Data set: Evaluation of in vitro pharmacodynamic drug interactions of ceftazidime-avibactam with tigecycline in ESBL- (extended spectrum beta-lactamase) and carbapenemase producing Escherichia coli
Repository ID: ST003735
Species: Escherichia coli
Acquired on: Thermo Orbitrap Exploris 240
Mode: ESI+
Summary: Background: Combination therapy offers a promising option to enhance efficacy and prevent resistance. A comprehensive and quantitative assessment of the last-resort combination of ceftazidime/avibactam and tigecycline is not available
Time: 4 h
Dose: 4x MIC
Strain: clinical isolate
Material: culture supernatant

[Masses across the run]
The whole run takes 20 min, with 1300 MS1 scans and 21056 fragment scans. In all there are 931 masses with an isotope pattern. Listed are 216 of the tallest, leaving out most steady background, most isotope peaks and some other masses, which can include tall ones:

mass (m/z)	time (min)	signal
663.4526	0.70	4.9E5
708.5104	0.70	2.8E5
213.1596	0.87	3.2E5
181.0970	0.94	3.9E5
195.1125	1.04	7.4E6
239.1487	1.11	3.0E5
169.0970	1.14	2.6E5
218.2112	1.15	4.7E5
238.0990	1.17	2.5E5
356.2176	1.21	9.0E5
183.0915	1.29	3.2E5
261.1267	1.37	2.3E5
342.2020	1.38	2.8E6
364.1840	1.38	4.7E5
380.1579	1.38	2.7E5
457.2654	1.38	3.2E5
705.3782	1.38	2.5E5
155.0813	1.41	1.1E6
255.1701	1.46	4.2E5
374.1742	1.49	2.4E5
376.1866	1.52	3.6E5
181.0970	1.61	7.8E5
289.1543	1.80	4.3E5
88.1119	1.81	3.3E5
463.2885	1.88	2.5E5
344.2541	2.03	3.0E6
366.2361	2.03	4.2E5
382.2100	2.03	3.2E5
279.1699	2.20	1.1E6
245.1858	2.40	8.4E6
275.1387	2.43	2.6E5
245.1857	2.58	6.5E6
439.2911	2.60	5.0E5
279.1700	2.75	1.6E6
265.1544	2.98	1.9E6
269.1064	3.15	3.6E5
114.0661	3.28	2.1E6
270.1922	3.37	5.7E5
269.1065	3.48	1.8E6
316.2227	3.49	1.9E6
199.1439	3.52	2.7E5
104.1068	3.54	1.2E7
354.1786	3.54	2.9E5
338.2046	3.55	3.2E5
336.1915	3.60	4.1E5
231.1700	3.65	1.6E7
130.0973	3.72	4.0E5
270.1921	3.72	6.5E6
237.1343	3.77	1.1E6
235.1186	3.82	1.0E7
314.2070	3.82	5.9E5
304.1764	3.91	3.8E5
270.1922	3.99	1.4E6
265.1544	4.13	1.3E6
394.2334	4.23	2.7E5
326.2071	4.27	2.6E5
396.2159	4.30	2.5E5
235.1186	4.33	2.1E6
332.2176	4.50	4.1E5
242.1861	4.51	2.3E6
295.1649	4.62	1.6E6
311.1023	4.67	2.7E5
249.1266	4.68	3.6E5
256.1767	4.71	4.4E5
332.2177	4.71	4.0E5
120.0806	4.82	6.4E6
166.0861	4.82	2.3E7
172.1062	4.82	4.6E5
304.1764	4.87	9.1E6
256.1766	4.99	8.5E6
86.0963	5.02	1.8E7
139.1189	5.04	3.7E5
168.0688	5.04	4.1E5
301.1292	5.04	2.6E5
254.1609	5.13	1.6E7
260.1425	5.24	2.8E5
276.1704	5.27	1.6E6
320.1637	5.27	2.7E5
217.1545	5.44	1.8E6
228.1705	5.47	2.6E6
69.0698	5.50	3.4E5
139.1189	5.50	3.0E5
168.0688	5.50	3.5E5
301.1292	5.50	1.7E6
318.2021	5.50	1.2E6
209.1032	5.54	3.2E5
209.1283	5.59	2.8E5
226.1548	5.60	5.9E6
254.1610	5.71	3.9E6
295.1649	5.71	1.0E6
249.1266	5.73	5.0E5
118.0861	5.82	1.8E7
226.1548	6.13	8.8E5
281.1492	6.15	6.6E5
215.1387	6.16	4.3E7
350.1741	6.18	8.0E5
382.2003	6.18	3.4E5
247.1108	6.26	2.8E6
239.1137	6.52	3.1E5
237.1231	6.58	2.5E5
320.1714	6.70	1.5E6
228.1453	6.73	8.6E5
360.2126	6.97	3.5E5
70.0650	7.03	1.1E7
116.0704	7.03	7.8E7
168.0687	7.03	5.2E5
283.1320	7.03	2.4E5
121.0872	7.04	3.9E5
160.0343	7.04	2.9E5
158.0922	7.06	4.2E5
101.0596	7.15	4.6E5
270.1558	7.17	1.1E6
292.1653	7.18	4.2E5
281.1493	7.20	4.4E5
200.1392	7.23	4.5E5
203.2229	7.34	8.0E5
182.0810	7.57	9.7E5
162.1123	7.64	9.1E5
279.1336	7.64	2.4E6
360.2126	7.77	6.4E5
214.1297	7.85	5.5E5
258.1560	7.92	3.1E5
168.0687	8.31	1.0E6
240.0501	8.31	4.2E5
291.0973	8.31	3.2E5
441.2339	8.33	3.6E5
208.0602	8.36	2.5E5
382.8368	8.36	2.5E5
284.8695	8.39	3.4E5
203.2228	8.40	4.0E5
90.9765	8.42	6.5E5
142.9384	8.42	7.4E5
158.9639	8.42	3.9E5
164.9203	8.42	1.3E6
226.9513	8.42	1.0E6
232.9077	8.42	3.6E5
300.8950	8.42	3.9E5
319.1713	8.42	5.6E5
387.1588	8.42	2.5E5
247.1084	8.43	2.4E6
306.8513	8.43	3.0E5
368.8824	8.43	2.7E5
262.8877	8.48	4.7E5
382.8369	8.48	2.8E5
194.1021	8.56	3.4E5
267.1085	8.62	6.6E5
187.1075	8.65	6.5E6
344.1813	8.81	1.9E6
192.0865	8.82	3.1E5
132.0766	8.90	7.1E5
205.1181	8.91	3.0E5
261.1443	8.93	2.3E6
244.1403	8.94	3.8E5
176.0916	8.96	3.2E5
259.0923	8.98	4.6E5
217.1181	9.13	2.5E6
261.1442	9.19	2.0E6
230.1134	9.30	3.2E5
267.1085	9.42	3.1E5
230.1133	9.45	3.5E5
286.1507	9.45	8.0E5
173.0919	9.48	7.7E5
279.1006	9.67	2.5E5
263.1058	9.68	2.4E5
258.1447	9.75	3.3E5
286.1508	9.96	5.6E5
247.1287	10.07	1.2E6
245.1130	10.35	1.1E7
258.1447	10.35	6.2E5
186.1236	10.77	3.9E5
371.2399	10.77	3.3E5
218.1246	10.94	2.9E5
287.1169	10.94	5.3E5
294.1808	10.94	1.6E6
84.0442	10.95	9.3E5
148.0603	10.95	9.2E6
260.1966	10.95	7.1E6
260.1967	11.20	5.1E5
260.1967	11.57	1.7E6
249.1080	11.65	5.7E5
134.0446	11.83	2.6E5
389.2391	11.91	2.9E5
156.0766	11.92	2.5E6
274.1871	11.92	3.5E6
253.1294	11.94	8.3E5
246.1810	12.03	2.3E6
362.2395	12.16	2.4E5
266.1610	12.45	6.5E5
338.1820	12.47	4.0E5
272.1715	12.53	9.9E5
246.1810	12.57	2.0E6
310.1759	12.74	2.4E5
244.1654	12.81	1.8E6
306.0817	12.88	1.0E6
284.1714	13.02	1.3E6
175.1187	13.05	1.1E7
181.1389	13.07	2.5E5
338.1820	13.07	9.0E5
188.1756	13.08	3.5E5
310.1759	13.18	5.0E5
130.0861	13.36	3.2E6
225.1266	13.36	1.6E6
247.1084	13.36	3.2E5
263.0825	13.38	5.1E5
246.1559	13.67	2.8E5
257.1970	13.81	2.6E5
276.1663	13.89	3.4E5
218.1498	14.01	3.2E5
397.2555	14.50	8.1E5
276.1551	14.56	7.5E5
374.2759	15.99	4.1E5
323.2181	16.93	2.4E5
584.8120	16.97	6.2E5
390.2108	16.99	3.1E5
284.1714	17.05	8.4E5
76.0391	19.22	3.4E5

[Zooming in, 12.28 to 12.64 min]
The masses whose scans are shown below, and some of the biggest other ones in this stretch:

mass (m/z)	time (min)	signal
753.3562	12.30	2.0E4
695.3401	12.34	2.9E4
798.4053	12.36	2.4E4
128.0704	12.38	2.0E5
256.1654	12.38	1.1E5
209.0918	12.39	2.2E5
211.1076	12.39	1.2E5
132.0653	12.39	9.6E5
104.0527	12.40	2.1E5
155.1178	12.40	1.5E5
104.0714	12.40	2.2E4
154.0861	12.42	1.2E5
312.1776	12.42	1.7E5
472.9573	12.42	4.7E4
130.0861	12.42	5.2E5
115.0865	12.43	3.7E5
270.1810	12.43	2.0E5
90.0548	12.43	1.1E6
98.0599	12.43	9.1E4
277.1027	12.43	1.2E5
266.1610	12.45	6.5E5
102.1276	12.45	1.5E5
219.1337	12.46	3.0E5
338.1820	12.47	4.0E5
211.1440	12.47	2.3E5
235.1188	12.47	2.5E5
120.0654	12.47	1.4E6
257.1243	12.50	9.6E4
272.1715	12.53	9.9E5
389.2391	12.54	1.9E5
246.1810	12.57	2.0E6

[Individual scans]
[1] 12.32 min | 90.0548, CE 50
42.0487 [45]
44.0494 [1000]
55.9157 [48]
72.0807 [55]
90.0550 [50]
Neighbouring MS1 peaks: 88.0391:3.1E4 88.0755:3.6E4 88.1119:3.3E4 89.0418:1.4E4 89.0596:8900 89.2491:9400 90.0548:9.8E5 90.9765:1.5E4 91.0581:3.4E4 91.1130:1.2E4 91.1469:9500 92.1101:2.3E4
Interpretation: Tentatively Alanine, CC(N)C(=O)O (C3H7NO2, [M+H]+). (p = 0.51). Class: Carboxylic acids and derivatives.
Peaks:
  44.0494 C2H6N+ loss of CH2O2
  90.0550 precursor
Candidates for C3H7NO2 [M+H]+, with the chance of each:
  Alanine, CC(N)C(=O)O 0.51
  Sarcosine, CNCC(=O)O 0.13
  other 0.36

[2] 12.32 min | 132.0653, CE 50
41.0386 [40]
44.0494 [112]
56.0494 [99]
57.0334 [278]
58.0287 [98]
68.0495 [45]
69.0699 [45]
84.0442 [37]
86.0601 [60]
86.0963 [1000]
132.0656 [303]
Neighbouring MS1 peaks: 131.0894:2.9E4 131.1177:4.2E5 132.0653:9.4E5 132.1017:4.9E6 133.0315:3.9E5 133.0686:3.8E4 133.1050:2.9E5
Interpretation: Composition C5H10NO3+; not identified further. Some main peaks are unassigned, so the spectrum may be mixed. The spectrum may be mixed.

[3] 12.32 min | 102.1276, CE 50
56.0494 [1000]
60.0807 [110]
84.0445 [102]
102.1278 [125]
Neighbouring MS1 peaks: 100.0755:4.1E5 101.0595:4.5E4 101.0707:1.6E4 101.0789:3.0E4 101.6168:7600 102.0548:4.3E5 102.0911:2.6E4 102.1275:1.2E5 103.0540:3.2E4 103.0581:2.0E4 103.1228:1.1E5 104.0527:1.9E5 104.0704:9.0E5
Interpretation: Likely formula C6H15N ([M+H]+, ion C6H16N+). The spectrum may be mixed.

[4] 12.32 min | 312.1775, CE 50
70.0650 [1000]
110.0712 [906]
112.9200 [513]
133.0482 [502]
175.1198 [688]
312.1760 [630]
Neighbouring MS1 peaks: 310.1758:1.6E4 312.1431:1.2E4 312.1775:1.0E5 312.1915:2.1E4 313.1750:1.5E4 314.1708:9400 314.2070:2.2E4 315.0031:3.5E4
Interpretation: [M+H]+ of C12H21N7O3; a weak lead is histidylarginine, NC(N)=NCCCC(NC(=O)C(N)Cc1cnc[nH]1)C(=O)O or something close to it. (p = 0.52).
Peaks:
  70.0650 C4H8N+
  110.0712 C5H8N3+
  175.1198 C6H15N4O2+
  312.1760 precursor

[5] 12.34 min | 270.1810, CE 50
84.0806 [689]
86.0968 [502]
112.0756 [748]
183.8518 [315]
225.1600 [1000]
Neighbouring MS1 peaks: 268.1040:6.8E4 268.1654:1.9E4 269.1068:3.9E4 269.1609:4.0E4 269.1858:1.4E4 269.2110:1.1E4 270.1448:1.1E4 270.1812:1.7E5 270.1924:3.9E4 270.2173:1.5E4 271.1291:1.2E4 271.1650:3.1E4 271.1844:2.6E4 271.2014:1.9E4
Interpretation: Tentative composition C13H24N3O3+. (p = 0.55).
Peaks:
  84.0806 C5H10N+
  86.0968 C5H12N+
  112.0756 C6H10NO+
  225.1600 C12H21N2O2+ loss of CH3NO

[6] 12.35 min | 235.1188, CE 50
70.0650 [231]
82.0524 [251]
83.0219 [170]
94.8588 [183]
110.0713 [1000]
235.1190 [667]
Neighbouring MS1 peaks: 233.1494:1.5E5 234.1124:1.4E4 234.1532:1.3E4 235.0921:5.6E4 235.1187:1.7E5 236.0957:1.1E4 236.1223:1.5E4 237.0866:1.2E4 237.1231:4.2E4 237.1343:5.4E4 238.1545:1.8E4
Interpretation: [M+H]+ of C11H14N4O2, probably Cyclo(his-pro), O=C1C(Cc2cnc[nH]2)N=C(O)C2CCCN12. (p = 0.73). Class: Carboxylic acids and derivatives.
Peaks:
  70.0650 C4H8N+ pyrrolinium (proline/pyrrolidine immonium)
  110.0713 C5H8N3+ histidine immonium
  235.1190 precursor
Candidates for C11H14N4O2 [M+H]+, with the chance of each:
  Cyclo(his-pro), O=C1C(Cc2cnc[nH]2)N=C(O)C2CCCN12 0.73
  other 0.27

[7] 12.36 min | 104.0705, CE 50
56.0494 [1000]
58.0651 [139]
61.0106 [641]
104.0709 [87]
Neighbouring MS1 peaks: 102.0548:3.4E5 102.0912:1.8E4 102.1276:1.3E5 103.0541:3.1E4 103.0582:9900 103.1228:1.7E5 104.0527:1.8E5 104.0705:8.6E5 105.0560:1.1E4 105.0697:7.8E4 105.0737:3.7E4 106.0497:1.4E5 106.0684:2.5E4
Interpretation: Likely formula C4H9NO2 ([M+H]+, ion C4H10NO2+). (p = 0.86).
Peaks:
  56.0494 C3H6N+ loss of CH4O2
  58.0651 C3H8N+ loss of CH2O2
  104.0709 precursor
Candidates for C4H9NO2 [M+H]+, with the chance of each:
  (3-aminooxetan-3-yl)methanol, NC1(CO)COC1 0.11
  other 0.89

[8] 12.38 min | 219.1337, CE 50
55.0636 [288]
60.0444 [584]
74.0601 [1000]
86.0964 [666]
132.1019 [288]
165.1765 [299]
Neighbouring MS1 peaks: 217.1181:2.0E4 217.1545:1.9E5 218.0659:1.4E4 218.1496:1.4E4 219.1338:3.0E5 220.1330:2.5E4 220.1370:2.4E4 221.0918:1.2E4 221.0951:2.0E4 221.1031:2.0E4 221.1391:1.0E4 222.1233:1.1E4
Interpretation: Likely formula C9H18N2O4 ([M+H]+, ion C9H19N2O4+). (p = 0.99). Class: Carboxylic acids and derivatives.
Peaks:
  60.0444 C2H6NO+
  74.0601 C3H8NO+
  86.0964 C5H12N+
  132.1019 C6H14NO2+ loss of C3H5NO2

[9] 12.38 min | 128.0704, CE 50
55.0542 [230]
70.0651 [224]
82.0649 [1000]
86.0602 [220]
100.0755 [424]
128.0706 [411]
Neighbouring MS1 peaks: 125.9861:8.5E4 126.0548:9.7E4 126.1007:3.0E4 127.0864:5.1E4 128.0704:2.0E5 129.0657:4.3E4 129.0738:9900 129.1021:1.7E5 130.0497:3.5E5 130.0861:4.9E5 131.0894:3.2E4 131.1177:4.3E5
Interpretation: Likely formula C6H9NO2 ([M+H]+, ion C6H10NO2+). (p = 0.75).
Peaks:
  55.0542 C4H7+ loss of C2H3NO2
  70.0651 C4H8N+ loss of C2H2O2
  82.0649 C5H8N+ loss of CH2O2
  86.0602 C4H8NO+ loss of C2H2O
  100.0755 C5H10NO+ loss of CO
  128.0706 precursor

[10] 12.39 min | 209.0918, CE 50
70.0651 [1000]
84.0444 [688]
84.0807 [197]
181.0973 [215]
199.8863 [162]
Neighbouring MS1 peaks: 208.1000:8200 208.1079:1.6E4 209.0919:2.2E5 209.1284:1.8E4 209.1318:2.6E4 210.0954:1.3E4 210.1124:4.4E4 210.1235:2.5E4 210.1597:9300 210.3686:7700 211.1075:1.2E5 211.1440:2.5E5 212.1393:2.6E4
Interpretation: Composition C10H13N2O3+; not identified further. (p = 0.94).
Peaks:
  70.0651 C4H8N+
  84.0444 C4H6NO+
  84.0807 C5H10N+
  181.0973 C9H13N2O2+ loss of CO
Candidates for C10H14N2O4 [M+H-H2O]+, with the chance of each:
  PyroGlu-Pro, O=C1CCC(C(=O)N2CCCC2C(=O)O)N1 0.18
  other 0.82

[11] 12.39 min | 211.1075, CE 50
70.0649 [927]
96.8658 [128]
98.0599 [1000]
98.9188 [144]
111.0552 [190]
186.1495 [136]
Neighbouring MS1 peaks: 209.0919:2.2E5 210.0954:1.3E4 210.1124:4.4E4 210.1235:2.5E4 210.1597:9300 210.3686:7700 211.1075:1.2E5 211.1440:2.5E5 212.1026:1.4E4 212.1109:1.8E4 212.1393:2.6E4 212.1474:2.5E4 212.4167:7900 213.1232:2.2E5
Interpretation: Composition C10H15N2O3+; not identified further. (p = 0.99).
Peaks:
  70.0649 C4H8N+
  98.0599 C5H8NO+
  111.0552 C5H7N2O+

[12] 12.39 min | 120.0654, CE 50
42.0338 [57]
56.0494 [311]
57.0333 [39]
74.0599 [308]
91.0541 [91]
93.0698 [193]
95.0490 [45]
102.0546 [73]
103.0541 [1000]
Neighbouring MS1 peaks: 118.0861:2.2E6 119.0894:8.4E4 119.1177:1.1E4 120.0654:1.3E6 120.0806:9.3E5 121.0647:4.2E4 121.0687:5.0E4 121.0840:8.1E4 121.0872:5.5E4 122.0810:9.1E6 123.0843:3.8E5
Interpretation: Composition C4H10NO3+; not identified further.

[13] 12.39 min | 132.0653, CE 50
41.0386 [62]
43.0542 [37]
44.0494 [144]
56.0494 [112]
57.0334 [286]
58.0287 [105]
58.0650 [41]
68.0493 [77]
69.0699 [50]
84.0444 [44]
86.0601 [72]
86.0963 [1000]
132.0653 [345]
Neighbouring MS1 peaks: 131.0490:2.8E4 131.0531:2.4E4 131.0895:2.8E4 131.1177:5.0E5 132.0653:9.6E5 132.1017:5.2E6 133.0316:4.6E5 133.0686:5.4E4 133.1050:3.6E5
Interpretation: Composition C5H10NO3+; not identified further. Some main peaks are unassigned, so the spectrum may be mixed. The spectrum may be mixed.

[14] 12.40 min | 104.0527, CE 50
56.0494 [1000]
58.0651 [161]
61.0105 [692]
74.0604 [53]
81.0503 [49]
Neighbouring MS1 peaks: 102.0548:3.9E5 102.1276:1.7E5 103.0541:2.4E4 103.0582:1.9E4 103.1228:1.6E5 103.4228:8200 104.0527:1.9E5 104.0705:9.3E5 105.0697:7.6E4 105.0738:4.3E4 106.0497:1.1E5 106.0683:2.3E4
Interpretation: Likely formula C4H9NS ([M+H]+, ion C4H10NS+). (p = 0.94).
Peaks:
  56.0494 C3H6N+ loss of CH4S
  58.0651 C3H8N+ loss of CH2S
  61.0105 C2H5S+ loss of C2H5N
Candidates for C4H9NS [M+H]+, with the chance of each:
  CSCCC=N (in silico) 0.17
  1-(methylsulfanylmethyl)aziridine, CSCN1CC1 0.10
  N-(methylsulfanylmethyl)ethenamine, C=CNCSC 0.05
  other 0.68

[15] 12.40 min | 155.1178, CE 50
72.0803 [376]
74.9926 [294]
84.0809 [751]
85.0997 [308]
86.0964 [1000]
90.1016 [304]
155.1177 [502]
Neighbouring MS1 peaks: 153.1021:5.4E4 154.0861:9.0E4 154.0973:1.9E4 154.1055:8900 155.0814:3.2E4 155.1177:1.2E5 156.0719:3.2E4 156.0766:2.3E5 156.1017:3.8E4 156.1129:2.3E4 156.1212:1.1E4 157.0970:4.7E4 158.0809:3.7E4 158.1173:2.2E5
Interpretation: Composition C8H15N2O+; not identified further. (p = 0.97).
Peaks:
  72.0803 C4H10N+ loss of C4H5NO
  84.0809 C5H10N+ loss of C3H5NO
  86.0964 C5H12N+ loss of C3H3NO
  155.1177 precursor

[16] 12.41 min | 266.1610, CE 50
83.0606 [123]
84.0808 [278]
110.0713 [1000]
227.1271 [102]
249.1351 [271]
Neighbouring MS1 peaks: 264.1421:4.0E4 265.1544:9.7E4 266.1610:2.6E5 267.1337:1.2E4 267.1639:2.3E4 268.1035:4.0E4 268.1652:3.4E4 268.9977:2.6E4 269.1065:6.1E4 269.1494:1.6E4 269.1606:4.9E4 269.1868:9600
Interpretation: Composition C12H20N5O2+; not identified further. (p = 0.95). Class: Carboxylic acids and derivatives.
Peaks:
  83.0606 C4H7N2+
  84.0808 C5H10N+
  110.0713 C5H8N3+
  249.1351 C12H17N4O2+ loss of NH3

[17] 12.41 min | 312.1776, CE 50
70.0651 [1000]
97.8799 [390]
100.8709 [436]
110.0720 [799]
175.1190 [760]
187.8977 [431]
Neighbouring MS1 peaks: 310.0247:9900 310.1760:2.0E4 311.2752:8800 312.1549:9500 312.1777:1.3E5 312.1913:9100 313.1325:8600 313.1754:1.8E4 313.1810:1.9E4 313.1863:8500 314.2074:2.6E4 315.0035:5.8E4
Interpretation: Likely formula C12H21N7O3 ([M+H]+, ion C12H22N7O3+). (p = 0.95).
Peaks:
  70.0651 C4H8N+
  110.0720 C5H8N3+
  175.1190 C6H15N4O2+
Candidates for C12H21N7O3 [M+H]+, with the chance of each:
  histidylarginine, NC(N)=NCCCC(NC(=O)C(N)Cc1cnc[nH]1)C(=O)O 0.16
  arginylhistidine, N=C(N)NCCCC(N)C(=O)NC(Cc1cnc[nH]1)C(=O)O 0.15
  NC(N)=NCCCC(N)C(=O)n1cnc(CC(N)C(=O)O)c1 0.04
  other 0.65

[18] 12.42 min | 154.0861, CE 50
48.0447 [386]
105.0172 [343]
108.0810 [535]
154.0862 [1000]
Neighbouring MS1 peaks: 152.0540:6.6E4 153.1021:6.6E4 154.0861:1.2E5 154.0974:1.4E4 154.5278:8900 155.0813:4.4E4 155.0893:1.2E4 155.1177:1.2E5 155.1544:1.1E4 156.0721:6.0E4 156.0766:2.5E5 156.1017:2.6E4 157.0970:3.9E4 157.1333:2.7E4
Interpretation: Composition C8H12NO2+; not identified further. (p = 0.98).
Peaks:
  48.0447 CH6NO+
  108.0810 C7H10N+ loss of CH2O2
  154.0862 precursor

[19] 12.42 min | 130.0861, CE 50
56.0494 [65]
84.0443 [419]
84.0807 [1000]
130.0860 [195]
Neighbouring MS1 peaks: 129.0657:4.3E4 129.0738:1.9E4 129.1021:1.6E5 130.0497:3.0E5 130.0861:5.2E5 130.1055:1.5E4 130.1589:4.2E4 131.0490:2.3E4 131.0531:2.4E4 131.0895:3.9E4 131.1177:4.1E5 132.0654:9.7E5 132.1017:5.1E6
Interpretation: Tentatively Pipecolic acid, O=C(O)C1CCCCN1 (C6H11NO2, [M+H]+). (p = 0.70). Class: Carboxylic acids and derivatives.
Peaks:
  56.0494 C3H6N+ loss of C3H6O2
  84.0443 C4H6NO+ loss of C2H6O
  84.0807 C5H10N+ loss of CH2O2
  130.0860 precursor
Candidates for C6H11NO2 [M+H]+, with the chance of each:
  Pipecolic acid, O=C(O)C1CCCCN1 0.70
  other 0.30

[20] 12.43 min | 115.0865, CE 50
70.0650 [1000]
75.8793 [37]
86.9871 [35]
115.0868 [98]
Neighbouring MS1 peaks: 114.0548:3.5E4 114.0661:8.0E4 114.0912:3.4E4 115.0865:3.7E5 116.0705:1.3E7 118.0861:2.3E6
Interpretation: Likely formula C5H10N2O ([M+H]+, ion C5H11N2O+). (p = 0.73). Class: Carboxylic acids and derivatives.
Peaks:
  70.0650 C4H8N+ loss of CH3NO
  115.0868 precursor
Candidates for C5H10N2O [M+H]+, with the chance of each:
  prolinamide, NC(=O)C1CCCN1 0.25
  3-aminopiperidin-2-one, NC1CCCNC1=O 0.04
  other 0.71

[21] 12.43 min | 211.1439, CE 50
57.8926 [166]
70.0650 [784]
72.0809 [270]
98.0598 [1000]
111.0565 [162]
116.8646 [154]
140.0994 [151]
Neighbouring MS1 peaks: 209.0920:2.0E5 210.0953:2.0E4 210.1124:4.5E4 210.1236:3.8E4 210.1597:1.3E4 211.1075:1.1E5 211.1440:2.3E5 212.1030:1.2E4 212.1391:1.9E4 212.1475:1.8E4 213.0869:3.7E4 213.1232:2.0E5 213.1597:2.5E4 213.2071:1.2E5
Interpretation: Composition C11H19N2O2+; not identified further. (p = 1.00). Class: Carboxylic acids and derivatives.
Peaks:
  70.0650 C4H8N+
  72.0809 C4H10N+
  98.0598 C5H8NO+

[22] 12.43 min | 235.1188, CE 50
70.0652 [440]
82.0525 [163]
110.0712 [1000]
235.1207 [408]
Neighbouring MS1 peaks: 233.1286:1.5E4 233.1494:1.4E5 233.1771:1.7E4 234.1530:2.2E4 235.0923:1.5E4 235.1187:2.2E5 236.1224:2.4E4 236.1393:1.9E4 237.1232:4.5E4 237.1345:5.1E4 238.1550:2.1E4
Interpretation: [M+H]+ of C11H14N4O2, probably Cyclo(his-pro), O=C1C(Cc2cnc[nH]2)N=C(O)C2CCCN12. (p = 0.85). Class: Carboxylic acids and derivatives.
Peaks:
  70.0652 C4H8N+ pyrrolinium (proline/pyrrolidine immonium)
  110.0712 C5H8N3+ histidine immonium
  235.1207 precursor
Candidates for C11H14N4O2 [M+H]+, with the chance of each:
  Cyclo(his-pro), O=C1C(Cc2cnc[nH]2)N=C(O)C2CCCN12 0.85
  other 0.15

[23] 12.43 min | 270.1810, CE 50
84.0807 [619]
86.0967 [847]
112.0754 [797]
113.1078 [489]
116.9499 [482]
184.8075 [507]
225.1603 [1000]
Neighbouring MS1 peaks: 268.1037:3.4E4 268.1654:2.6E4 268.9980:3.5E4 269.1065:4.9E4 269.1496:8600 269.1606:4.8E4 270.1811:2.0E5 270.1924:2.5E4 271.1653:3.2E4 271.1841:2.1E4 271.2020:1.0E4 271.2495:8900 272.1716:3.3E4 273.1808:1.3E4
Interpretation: Tentative composition C13H24N3O3+. (p = 0.58).
Peaks:
  84.0807 C5H10N+
  86.0967 C5H12N+
  112.0754 C6H10NO+
  113.1078 C6H13N2+
  225.1603 C12H21N2O2+ loss of CH3NO

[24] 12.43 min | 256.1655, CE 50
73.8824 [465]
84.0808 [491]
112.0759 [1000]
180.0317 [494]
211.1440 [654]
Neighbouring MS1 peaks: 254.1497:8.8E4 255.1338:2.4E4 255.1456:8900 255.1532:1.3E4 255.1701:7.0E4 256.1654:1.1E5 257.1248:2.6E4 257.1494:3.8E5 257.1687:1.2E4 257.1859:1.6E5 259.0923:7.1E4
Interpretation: Composition C12H22N3O3+; not identified further. (p = 0.97). Class: Carboxylic acids and derivatives. A better scan would help confirm this.
Peaks:
  84.0808 C5H10N+
  112.0759 C6H10NO+
  211.1440 C11H19N2O2+ loss of CH3NO

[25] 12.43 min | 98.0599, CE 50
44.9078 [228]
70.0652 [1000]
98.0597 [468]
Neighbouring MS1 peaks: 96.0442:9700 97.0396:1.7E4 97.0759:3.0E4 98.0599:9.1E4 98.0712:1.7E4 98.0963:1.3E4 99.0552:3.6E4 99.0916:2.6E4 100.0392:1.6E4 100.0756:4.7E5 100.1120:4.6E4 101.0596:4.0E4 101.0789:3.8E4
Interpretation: Composition C5H8NO+; not identified further. Another ion of the same compound would help confirm this. (p = 0.96).
Peaks:
  70.0652 C4H8N+ loss of CO
  98.0597 precursor

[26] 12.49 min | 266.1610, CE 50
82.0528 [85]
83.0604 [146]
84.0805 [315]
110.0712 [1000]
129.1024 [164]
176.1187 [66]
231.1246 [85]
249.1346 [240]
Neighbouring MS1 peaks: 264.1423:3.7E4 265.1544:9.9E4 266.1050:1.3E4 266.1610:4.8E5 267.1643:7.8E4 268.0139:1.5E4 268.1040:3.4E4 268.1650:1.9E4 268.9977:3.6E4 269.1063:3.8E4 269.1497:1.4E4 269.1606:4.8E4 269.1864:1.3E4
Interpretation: Composition C12H20N5O2+; not identified further. (p = 0.95). Class: Carboxylic acids and derivatives.
Peaks:
  83.0604 C4H7N2+
  84.0805 C5H10N+
  110.0712 C5H8N3+
  129.1024 C6H13N2O+
  176.1187 C10H14N3+ loss of C2H6N2O2
  231.1246 C12H15N4O+ loss of H2O + NH3
  249.1346 C12H17N4O2+ loss of NH3

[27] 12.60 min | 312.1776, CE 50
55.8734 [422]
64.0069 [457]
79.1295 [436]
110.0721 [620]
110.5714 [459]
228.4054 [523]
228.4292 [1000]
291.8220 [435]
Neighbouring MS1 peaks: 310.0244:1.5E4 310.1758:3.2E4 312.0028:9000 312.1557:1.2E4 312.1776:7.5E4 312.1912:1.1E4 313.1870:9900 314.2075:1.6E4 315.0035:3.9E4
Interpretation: Tentative composition C12H22N7O3+. A better scan would help confirm this. Some main peaks are unassigned, so the spectrum may be mixed.

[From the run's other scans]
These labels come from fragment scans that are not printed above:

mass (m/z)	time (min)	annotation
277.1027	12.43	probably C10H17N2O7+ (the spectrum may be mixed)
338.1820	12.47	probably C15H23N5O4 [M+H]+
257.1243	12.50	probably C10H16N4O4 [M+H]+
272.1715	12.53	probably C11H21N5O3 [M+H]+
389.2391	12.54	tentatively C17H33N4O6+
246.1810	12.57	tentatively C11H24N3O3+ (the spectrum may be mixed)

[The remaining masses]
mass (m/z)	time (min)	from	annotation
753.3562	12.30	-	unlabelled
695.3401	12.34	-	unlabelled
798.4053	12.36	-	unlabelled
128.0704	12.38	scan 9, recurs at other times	probably C6H9NO2 [M+H]+ (perhaps background, or a peak's tail)
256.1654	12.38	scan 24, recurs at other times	probably C12H22N3O3+ (perhaps background, or a peak's tail)
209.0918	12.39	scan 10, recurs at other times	C10H13N2O3+ (perhaps background, or a peak's tail)
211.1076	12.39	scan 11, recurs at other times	C10H15N2O3+ (perhaps background, or a peak's tail)
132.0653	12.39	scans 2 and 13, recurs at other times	probably C5H10NO3+ (the spectrum may be mixed) (perhaps background, or a peak's tail)
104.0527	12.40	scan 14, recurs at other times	probably C4H9NS [M+H]+ (perhaps background, or a peak's tail)
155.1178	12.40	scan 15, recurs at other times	C8H15N2O+ (perhaps background, or a peak's tail)
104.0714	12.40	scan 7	probably C4H9NO2 [M+H]+
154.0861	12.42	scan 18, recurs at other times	C8H12NO2+ (perhaps background, or a peak's tail)
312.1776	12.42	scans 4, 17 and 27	tentatively histidylarginine or an isomer, C12H21N7O3 [M+H]+
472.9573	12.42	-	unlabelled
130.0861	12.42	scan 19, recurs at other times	tentatively Pipecolic acid, C6H11NO2 [M+H]+ (perhaps background, or a peak's tail)
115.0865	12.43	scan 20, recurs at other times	probably C5H10N2O [M+H]+ (perhaps background, or a peak's tail)
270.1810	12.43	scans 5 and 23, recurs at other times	tentatively C13H24N3O3+ (perhaps background, or a peak's tail)
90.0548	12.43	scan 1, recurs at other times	tentatively Alanine, C3H7NO2 [M+H]+ (perhaps background, or a peak's tail)
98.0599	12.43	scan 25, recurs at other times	probably C5H8NO+ (perhaps background, or a peak's tail)
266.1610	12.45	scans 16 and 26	C12H20N5O2+
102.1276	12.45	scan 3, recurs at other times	probably C6H15N [M+H]+ (the spectrum may be mixed) (perhaps background, or a peak's tail)
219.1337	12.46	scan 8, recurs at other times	probably C9H18N2O4 [M+H]+ (perhaps background, or a peak's tail)
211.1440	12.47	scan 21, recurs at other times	C11H19N2O2+ (perhaps background, or a peak's tail)
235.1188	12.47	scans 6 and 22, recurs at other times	likely Cyclo(his-pro), C11H14N4O2 [M+H]+ (perhaps background, or a peak's tail)
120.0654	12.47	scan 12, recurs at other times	probably C4H10NO3+ (perhaps background, or a peak's tail)